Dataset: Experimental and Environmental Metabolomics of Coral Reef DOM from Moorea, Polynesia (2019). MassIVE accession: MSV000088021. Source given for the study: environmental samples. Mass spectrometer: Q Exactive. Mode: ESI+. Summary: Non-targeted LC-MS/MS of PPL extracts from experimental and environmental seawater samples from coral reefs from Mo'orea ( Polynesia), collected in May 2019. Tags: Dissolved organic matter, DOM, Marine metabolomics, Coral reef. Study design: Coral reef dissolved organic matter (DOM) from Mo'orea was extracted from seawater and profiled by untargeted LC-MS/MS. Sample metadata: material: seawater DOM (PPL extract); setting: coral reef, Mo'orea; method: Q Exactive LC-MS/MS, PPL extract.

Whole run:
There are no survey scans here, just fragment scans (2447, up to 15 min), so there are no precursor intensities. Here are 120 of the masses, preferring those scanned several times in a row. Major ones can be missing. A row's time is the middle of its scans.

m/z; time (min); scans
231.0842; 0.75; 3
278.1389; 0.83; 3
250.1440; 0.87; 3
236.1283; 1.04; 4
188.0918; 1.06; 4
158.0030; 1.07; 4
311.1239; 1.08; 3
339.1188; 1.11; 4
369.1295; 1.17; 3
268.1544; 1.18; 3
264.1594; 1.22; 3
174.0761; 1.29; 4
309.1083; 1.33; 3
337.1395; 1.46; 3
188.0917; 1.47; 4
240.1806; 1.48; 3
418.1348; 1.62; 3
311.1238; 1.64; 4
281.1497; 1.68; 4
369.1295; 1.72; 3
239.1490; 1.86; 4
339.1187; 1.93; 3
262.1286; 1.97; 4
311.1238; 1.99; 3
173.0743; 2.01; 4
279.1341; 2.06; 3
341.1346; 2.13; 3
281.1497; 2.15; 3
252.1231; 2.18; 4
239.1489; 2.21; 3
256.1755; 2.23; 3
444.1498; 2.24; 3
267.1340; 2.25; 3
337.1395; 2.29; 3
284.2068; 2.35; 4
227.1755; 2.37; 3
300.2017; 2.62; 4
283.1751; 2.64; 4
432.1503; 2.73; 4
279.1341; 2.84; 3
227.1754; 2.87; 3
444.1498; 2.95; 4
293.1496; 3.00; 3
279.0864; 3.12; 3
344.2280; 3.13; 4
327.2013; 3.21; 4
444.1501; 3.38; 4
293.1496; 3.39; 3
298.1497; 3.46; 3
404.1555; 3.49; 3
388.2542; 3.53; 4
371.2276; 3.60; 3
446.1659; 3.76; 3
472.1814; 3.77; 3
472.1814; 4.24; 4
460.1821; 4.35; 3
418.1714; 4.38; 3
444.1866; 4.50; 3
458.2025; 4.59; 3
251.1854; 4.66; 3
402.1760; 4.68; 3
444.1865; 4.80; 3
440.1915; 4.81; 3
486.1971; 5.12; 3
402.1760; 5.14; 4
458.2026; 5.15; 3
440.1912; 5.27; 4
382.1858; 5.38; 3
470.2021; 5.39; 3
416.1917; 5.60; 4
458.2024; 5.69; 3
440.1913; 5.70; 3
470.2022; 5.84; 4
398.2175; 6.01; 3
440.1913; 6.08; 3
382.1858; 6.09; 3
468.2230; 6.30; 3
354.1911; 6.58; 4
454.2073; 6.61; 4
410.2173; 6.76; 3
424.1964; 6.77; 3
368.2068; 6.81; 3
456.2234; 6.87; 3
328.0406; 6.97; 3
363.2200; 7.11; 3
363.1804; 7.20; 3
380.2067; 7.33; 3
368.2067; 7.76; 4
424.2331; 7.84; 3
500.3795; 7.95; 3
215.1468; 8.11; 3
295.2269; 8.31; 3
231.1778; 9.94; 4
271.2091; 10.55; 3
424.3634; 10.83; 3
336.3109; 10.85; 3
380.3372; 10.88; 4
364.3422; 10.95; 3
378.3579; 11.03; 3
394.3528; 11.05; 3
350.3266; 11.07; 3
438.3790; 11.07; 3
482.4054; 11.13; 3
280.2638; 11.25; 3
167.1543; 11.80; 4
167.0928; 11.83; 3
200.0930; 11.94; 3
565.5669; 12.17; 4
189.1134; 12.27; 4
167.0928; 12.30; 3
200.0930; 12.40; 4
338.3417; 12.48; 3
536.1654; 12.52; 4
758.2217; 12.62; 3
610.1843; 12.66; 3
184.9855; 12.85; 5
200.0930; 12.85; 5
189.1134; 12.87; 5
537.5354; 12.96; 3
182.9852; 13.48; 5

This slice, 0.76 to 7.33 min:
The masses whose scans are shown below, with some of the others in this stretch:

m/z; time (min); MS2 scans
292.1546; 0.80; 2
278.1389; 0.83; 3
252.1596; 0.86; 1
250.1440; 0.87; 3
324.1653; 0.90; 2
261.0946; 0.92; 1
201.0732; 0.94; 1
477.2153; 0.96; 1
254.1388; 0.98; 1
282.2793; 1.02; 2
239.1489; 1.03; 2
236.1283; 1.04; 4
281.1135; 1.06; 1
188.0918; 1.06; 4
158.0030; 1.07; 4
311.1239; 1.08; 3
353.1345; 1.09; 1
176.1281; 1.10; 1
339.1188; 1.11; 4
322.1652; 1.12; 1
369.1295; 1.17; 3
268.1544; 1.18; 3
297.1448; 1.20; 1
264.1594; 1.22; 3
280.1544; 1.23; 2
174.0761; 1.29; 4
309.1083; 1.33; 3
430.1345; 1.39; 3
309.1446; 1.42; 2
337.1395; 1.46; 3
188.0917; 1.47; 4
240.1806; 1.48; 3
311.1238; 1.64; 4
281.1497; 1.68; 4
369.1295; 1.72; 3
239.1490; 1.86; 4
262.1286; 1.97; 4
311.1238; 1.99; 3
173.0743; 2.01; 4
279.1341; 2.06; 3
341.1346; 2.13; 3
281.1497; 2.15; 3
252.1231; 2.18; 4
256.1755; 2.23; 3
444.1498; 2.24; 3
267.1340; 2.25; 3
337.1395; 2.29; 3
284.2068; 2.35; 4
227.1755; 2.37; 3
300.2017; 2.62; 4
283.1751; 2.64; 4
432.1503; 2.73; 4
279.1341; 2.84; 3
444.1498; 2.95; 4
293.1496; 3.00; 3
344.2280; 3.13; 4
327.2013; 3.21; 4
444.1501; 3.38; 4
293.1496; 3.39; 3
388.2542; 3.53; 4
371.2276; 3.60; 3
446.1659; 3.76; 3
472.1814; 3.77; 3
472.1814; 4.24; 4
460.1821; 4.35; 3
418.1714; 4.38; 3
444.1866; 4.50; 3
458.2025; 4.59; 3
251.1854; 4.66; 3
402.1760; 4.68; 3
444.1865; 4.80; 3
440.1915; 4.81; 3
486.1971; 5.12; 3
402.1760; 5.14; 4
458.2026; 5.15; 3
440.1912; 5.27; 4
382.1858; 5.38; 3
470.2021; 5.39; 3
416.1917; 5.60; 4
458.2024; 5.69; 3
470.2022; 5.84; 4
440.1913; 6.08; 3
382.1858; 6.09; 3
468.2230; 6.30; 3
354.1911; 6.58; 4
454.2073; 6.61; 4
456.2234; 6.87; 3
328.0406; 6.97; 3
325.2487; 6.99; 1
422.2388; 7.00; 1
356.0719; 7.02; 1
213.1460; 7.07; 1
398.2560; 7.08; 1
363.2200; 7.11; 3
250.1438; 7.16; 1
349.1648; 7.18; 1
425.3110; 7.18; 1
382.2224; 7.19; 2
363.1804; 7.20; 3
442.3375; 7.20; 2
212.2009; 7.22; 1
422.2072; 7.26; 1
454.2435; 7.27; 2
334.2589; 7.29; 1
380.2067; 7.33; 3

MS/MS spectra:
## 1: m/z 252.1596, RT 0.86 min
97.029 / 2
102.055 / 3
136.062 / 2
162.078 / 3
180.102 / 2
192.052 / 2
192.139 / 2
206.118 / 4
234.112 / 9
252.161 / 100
Losses from the precursor: C2H6O to 206.118, C2H4O2 to 192.139. Ion formula probably C14H22NO3+. A better scan would help confirm this.

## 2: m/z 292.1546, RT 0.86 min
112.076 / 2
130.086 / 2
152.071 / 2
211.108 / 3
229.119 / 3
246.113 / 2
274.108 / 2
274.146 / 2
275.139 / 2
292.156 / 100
Losses from the precursor: C2H6O to 246.113. Ion formula probably C16H22NO4+. (p = 0.58)

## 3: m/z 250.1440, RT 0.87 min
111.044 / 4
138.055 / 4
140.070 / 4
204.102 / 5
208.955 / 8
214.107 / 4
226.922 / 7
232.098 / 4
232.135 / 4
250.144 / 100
Losses from the precursor: H2O to 232.135, C2H6O to 204.102. The ion is C14H20NO3+. A better scan would help confirm this. (p = 0.98)

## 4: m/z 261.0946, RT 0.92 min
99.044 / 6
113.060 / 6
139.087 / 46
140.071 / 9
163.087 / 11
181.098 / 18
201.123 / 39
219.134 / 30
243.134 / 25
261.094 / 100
Ion formula probably C9H18NaO7+.

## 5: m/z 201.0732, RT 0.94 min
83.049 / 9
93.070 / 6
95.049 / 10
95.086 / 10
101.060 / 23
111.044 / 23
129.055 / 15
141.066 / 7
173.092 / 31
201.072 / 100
Likely formula C7H14O5 ([M+Na]+, ion C7H14NaO5+). A better scan would help confirm this. (p = 0.73)

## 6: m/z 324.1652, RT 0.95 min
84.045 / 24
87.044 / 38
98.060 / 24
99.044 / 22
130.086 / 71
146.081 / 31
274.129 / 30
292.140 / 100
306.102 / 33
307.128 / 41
Losses from the precursor: CH4O to 292.140. Ion formula probably C13H26NO8+. (p = 0.69)

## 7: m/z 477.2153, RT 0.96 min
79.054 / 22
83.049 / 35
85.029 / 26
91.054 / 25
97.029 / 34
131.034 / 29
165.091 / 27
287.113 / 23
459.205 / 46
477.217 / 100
Losses from the precursor: H2O to 459.205. By mass alone: 165.091 C10H13O2+, 131.034 C5H7O4+, 97.029 C5H5O2+, 85.029 C4H5O2+, 83.049 C5H7O+. Ranked ion formulas (unconfirmed): C22H37O9S+, score 0.29.

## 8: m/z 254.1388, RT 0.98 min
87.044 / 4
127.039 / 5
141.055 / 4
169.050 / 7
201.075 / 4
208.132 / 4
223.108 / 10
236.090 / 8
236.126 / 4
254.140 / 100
Losses from the precursor: CH2O2 to 208.132. The ion is C13H20NO4+. This ion alone may not settle the call. (p = 0.98)

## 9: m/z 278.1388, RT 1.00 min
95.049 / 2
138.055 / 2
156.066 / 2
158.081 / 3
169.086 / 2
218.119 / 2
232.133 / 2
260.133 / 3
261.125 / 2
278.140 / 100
Losses from the precursor: CH2O2 to 232.133. The ion is C15H20NO4+. (p = 1.00)

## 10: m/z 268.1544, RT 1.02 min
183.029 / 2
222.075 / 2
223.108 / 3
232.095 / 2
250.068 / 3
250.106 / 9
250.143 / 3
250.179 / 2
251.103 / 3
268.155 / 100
Losses from the precursor: H2O to 250.143. Ion formula probably C14H22NO4+.

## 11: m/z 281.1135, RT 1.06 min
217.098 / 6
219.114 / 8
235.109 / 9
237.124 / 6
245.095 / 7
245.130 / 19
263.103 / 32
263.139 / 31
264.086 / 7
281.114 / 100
Losses from the precursor: H2O to 263.103, CO2 to 237.124, CH2O2 + H2O to 217.098. The ion is C13H17N2O5+. A better scan would help confirm this. (p = 0.98)

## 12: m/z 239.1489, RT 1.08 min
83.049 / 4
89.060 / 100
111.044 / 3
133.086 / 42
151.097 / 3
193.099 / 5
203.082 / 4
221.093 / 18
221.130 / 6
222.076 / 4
By mass alone: 133.086 C6H13O3+, 89.060 C4H9O2+. Commonly read as 133.086 (polyethylene glycol unit), 89.060 (polyethylene glycol unit), though other structures fit. Ranked ion formulas (unconfirmed): C10H23O6+, score 0.66. If right, neutral C10H22O6, [M+H]+. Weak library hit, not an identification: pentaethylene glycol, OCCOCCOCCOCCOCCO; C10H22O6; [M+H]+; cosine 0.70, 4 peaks.

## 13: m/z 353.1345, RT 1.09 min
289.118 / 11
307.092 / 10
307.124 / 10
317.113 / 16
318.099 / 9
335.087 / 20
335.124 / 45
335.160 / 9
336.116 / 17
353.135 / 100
Losses from the precursor: H2O to 335.124, 2 H2O to 317.113, C2H6O to 307.092, CH2O2 + H2O to 289.118. Ion formula probably C16H21N2O7+. (p = 0.85)

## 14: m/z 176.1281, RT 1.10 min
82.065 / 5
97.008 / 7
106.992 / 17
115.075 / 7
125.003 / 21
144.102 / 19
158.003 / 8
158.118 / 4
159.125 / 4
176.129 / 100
Losses from the precursor: H2O to 158.118, CH4O to 144.102. The ion is C8H18NO3+. A better scan would help confirm this.

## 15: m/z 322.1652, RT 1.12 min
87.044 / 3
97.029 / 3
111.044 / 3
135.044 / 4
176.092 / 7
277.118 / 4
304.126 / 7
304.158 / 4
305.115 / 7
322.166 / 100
Ion formula probably C17H24NO5+. A better scan would help confirm this. (p = 0.82)

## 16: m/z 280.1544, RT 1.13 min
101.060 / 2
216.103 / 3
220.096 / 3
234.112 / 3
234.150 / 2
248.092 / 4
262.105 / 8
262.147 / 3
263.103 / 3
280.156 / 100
Losses from the precursor: CH2O2 to 234.150, C2H6O to 234.112. Ion formula probably C15H22NO4+. (p = 0.90)

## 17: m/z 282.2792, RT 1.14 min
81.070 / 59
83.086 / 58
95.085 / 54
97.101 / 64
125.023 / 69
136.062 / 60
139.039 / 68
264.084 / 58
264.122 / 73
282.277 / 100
The ion is C18H36NO+.

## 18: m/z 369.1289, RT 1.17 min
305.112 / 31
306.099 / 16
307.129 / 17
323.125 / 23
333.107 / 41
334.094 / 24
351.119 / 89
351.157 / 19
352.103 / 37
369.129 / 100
Losses from the precursor: NH3 to 352.103, H2O to 351.119, 2 H2O to 333.107, CH2O2 + H2O to 305.112. Likely formula C16H20N2O8 ([M+H]+, ion C16H21N2O8+). A better scan would help confirm this. (p = 0.78)

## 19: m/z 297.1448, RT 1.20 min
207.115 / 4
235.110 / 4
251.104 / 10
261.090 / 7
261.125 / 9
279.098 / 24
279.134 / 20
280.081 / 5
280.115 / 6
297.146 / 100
Losses from the precursor: H2O to 279.134, 2 H2O to 261.125, C2H6O to 251.104. Ion formula probably C14H21N2O5+. A better scan would help confirm this. (p = 0.75)

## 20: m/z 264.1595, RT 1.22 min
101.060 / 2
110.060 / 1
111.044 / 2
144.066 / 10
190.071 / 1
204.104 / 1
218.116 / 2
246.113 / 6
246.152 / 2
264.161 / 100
Ion formula probably C15H22NO3+. (p = 0.76)

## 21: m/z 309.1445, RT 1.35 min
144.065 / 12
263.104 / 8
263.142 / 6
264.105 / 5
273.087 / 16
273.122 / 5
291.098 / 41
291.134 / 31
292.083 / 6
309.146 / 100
Losses from the precursor: H2O to 291.134, 2 H2O to 273.122. The ion is C15H21N2O5+. A better scan would help confirm this.

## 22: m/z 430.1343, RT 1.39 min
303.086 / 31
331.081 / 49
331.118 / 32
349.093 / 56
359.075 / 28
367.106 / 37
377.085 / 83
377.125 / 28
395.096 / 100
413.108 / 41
Losses from the precursor: NH3 to 413.108. Likely formula C18H20O11 ([M+NH4]+, ion C18H24NO11+). (p = 0.96)

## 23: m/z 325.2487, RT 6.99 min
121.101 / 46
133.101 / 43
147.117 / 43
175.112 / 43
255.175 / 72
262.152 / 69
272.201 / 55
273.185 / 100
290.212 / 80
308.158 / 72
Losses from the precursor: H2O + NH3 to 290.212. Likely formula C18H32N2O3 ([M+H]+, ion C18H33N2O3+). A better scan would help confirm this. (p = 0.88)

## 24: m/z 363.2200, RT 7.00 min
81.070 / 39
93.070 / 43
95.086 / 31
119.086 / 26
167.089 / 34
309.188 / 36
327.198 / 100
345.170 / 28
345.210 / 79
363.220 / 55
Losses from the precursor: H2O to 345.210, 2 H2O to 327.198, 3 H2O to 309.188. Ion formula probably C18H35O5S+. The call may need more than this one scan. (p = 0.66)

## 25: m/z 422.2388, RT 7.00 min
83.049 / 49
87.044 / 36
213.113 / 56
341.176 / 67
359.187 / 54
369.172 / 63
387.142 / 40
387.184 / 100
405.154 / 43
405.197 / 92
The ion is C19H36NO9+. A better scan would help confirm this.

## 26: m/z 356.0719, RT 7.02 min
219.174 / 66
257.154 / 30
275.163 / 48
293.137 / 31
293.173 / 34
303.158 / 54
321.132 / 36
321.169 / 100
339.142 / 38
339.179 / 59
No confident match or formula.

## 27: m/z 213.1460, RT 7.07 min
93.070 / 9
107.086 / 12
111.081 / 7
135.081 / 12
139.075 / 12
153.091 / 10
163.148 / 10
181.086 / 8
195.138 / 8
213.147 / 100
Ion formula probably C10H22NaO3+. This ion alone may not settle the call.

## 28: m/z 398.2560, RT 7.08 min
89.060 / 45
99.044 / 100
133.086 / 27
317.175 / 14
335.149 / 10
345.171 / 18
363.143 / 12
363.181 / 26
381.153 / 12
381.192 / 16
By mass alone: 133.086 C6H13O3+, 99.044 C5H7O2+, 89.060 C4H9O2+. Commonly read as 133.086 (polyethylene glycol unit), 89.060 (polyethylene glycol unit), though other structures fit.

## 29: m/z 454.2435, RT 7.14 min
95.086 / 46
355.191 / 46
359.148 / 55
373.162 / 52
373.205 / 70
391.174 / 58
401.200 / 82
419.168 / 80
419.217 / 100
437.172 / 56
The ion is C23H36NO8+.

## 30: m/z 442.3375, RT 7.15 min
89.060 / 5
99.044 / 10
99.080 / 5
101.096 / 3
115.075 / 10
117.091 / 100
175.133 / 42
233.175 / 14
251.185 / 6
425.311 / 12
Losses from the precursor: NH3 to 425.311. [M+NH4]+ of C21H44O8, probably PPG (7), CC(O)COC(C)COC(C)COC(C)COC(C)COC(C)COC(C)CO. (p = 0.75).
Structure candidates for C21H44O8 [M+NH4]+, most likely first: 0.75 PPG (7), CC(O)COC(C)COC(C)COC(C)COC(C)COC(C)COC(C)CO; 0.04 CC(O)COCC(C)OCC(C)OCC(C)OCC(C)OCC(C)OCC(C)O; 0.21 not listed

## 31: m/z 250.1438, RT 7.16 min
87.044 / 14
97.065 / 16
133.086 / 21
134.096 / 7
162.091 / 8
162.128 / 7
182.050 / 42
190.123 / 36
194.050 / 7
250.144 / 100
Losses from the precursor: C2H4O2 to 190.123. The ion is C14H20NO3+. (p = 1.00)

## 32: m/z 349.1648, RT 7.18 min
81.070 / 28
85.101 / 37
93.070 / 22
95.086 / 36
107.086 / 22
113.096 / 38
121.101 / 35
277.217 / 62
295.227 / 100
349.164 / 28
Ion formula probably C19H25O6+. (p = 0.86)

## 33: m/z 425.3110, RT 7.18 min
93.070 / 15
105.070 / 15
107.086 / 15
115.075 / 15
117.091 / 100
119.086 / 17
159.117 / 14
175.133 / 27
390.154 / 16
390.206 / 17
Elutes with scan 30, and together they fit one molecule, C21H44O8, as [M+NH4]+ there and [M+H]+ here. [M+H]+ of C21H44O8; best candidate, uncertain: PPG (7), CC(O)COC(C)COC(C)COC(C)COC(C)COC(C)COC(C)CO. (p = 0.66).
Structure candidates for C21H44O8 [M+H]+, most likely first: 0.66 PPG (7), CC(O)COC(C)COC(C)COC(C)COC(C)COC(C)COC(C)CO; 0.05 CC(O)COCC(C)OCC(C)OCC(C)OCC(C)OCC(C)OCC(C)O; 0.29 not listed

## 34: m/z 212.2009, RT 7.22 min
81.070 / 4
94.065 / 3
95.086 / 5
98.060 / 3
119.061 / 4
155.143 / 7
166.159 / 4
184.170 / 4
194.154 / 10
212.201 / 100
Losses from the precursor: C2H4 to 184.170, C2H6O to 166.159. Ion formula probably C13H26NO+. (p = 0.75)

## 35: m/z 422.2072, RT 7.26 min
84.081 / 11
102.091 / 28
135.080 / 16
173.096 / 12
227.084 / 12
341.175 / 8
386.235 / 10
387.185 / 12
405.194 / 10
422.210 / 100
By mass alone: 135.080 C9H11O+, 102.091 C5H12NO+, 84.081 C5H10N+. Commonly read as 84.081 (lysine or pipecolate immonium), though other structures fit.

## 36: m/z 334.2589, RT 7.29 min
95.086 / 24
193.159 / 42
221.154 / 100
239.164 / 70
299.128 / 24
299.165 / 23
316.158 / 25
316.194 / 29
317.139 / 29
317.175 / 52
Likely formula C17H32O5 ([M+NH4]+, ion C17H36NO5+). (p = 0.85)

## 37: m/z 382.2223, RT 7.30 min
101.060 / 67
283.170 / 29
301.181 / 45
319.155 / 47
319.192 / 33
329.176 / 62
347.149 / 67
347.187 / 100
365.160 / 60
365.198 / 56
Likely formula C20H28O6 ([M+NH4]+, ion C20H32NO6+).

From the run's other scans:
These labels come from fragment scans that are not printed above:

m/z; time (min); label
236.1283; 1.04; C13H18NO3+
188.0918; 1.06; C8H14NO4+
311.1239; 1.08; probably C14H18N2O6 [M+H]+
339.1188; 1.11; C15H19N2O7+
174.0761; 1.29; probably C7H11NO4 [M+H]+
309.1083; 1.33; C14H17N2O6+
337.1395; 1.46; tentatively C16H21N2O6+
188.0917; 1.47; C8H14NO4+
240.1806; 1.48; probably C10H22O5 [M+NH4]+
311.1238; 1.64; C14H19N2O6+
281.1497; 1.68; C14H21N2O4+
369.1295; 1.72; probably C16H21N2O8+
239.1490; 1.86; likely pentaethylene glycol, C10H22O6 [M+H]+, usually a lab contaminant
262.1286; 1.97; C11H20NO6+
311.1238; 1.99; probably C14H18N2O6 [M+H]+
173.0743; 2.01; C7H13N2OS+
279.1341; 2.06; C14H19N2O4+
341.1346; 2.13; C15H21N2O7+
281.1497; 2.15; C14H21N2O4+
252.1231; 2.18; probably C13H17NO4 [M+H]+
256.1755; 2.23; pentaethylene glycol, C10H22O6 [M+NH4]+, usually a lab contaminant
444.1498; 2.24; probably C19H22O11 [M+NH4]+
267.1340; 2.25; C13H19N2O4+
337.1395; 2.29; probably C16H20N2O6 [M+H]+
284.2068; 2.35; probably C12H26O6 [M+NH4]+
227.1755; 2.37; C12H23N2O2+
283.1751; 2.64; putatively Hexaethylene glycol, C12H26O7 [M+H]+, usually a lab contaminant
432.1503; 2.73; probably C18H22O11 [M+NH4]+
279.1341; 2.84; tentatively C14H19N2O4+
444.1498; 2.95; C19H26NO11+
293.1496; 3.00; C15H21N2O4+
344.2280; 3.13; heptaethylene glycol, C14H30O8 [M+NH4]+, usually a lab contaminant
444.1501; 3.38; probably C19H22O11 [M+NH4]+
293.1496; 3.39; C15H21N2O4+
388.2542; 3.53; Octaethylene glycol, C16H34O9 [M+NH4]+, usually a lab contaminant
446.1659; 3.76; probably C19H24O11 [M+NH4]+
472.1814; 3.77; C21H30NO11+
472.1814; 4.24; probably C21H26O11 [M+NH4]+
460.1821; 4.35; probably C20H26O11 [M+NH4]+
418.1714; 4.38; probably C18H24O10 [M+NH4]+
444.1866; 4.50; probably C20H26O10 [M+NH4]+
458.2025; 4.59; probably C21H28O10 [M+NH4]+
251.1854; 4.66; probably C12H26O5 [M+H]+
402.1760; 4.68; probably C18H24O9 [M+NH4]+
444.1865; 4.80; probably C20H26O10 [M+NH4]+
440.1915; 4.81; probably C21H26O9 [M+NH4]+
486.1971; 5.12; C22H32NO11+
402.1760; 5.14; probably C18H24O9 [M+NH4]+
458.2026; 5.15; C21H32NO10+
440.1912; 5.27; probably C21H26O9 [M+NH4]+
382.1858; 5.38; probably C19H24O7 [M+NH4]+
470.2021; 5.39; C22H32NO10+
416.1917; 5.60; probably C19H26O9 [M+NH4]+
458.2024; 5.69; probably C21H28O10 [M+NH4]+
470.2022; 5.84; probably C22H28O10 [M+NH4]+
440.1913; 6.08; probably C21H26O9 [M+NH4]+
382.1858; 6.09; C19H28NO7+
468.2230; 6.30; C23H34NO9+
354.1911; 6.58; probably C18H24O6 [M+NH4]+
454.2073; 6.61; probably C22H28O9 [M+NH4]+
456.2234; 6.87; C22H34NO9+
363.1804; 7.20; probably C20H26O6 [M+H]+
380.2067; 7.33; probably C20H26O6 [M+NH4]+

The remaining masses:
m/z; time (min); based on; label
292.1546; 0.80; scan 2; tentatively C16H22NO4+
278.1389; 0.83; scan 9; C15H20NO4+
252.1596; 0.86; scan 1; tentatively C14H22NO3+
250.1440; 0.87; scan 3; probably C14H20NO3+
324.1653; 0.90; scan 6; tentatively C13H26NO8+
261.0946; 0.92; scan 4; tentatively C9H18NaO7+
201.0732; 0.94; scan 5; probably C7H14O5 [M+Na]+
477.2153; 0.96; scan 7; no label
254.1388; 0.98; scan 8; probably C13H20NO4+
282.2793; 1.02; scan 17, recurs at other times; probably C18H36NO+ (perhaps background, or a peak's tail)
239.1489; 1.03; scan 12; no label
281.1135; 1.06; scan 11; probably C13H17N2O5+
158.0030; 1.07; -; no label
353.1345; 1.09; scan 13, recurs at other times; tentatively C16H21N2O7+ (perhaps background, or a peak's tail)
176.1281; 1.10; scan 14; probably C8H18NO3+
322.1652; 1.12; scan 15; tentatively C17H24NO5+
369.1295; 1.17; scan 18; probably C16H20N2O8 [M+H]+
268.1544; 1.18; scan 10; tentatively C14H22NO4+
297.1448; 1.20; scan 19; tentatively C14H21N2O5+
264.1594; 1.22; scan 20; tentatively C15H22NO3+
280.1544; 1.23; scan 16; tentatively C15H22NO4+
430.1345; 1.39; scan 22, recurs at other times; probably C18H20O11 [M+NH4]+ (perhaps background, or a peak's tail)
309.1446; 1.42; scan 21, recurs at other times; probably C15H21N2O5+ (perhaps background, or a peak's tail)
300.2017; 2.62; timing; probably [M+NH4]+ of the molecule that gives 283.1751 (putatively Hexaethylene glycol), usually a lab contaminant
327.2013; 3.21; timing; probably [M+H]+ of the molecule that gives 344.2280 (heptaethylene glycol), usually a lab contaminant
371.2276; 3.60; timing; probably [M+H]+ of the molecule that gives 388.2542 (Octaethylene glycol), usually a lab contaminant
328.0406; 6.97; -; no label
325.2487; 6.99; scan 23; probably C18H32N2O3 [M+H]+
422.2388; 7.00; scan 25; probably C19H36NO9+
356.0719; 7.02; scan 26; no label
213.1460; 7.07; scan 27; tentatively C10H22NaO3+
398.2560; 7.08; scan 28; no label
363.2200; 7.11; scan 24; tentatively C18H35O5S+
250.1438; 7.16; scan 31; C14H20NO3+
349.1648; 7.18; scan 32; tentatively C19H25O6+
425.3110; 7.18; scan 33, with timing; probably [M+H]+ of the molecule that gives 442.3375 (likely PPG (7)), usually a lab contaminant
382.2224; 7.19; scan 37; probably C20H28O6 [M+NH4]+
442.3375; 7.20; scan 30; likely PPG (7), C21H44O8 [M+NH4]+, usually a lab contaminant
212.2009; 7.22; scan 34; tentatively C13H26NO+
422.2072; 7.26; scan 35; no label
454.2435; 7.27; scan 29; probably C23H36NO8+
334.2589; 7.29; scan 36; probably C17H32O5 [M+NH4]+

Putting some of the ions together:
- At 2.64 min, 2 masses probably come from one molecule, putatively Hexaethylene glycol (C12H26O7), usually a lab contaminant: 283.1751 [M+H]+ and 300.2017 [M+NH4]+.
- At 3.13 min, 2 masses probably come from one molecule, heptaethylene glycol (C14H30O8), usually a lab contaminant: 344.2280 [M+NH4]+ and 327.2013 [M+H]+.
- At 3.53 min, 2 masses probably come from one molecule, Octaethylene glycol (C16H34O9), usually a lab contaminant: 388.2542 [M+NH4]+ and 371.2276 [M+H]+.
- At 7.20 min, 2 masses probably come from one molecule, likely PPG (7) (C21H44O8), usually a lab contaminant: 442.3375 [M+NH4]+ and 425.3110 [M+H]+.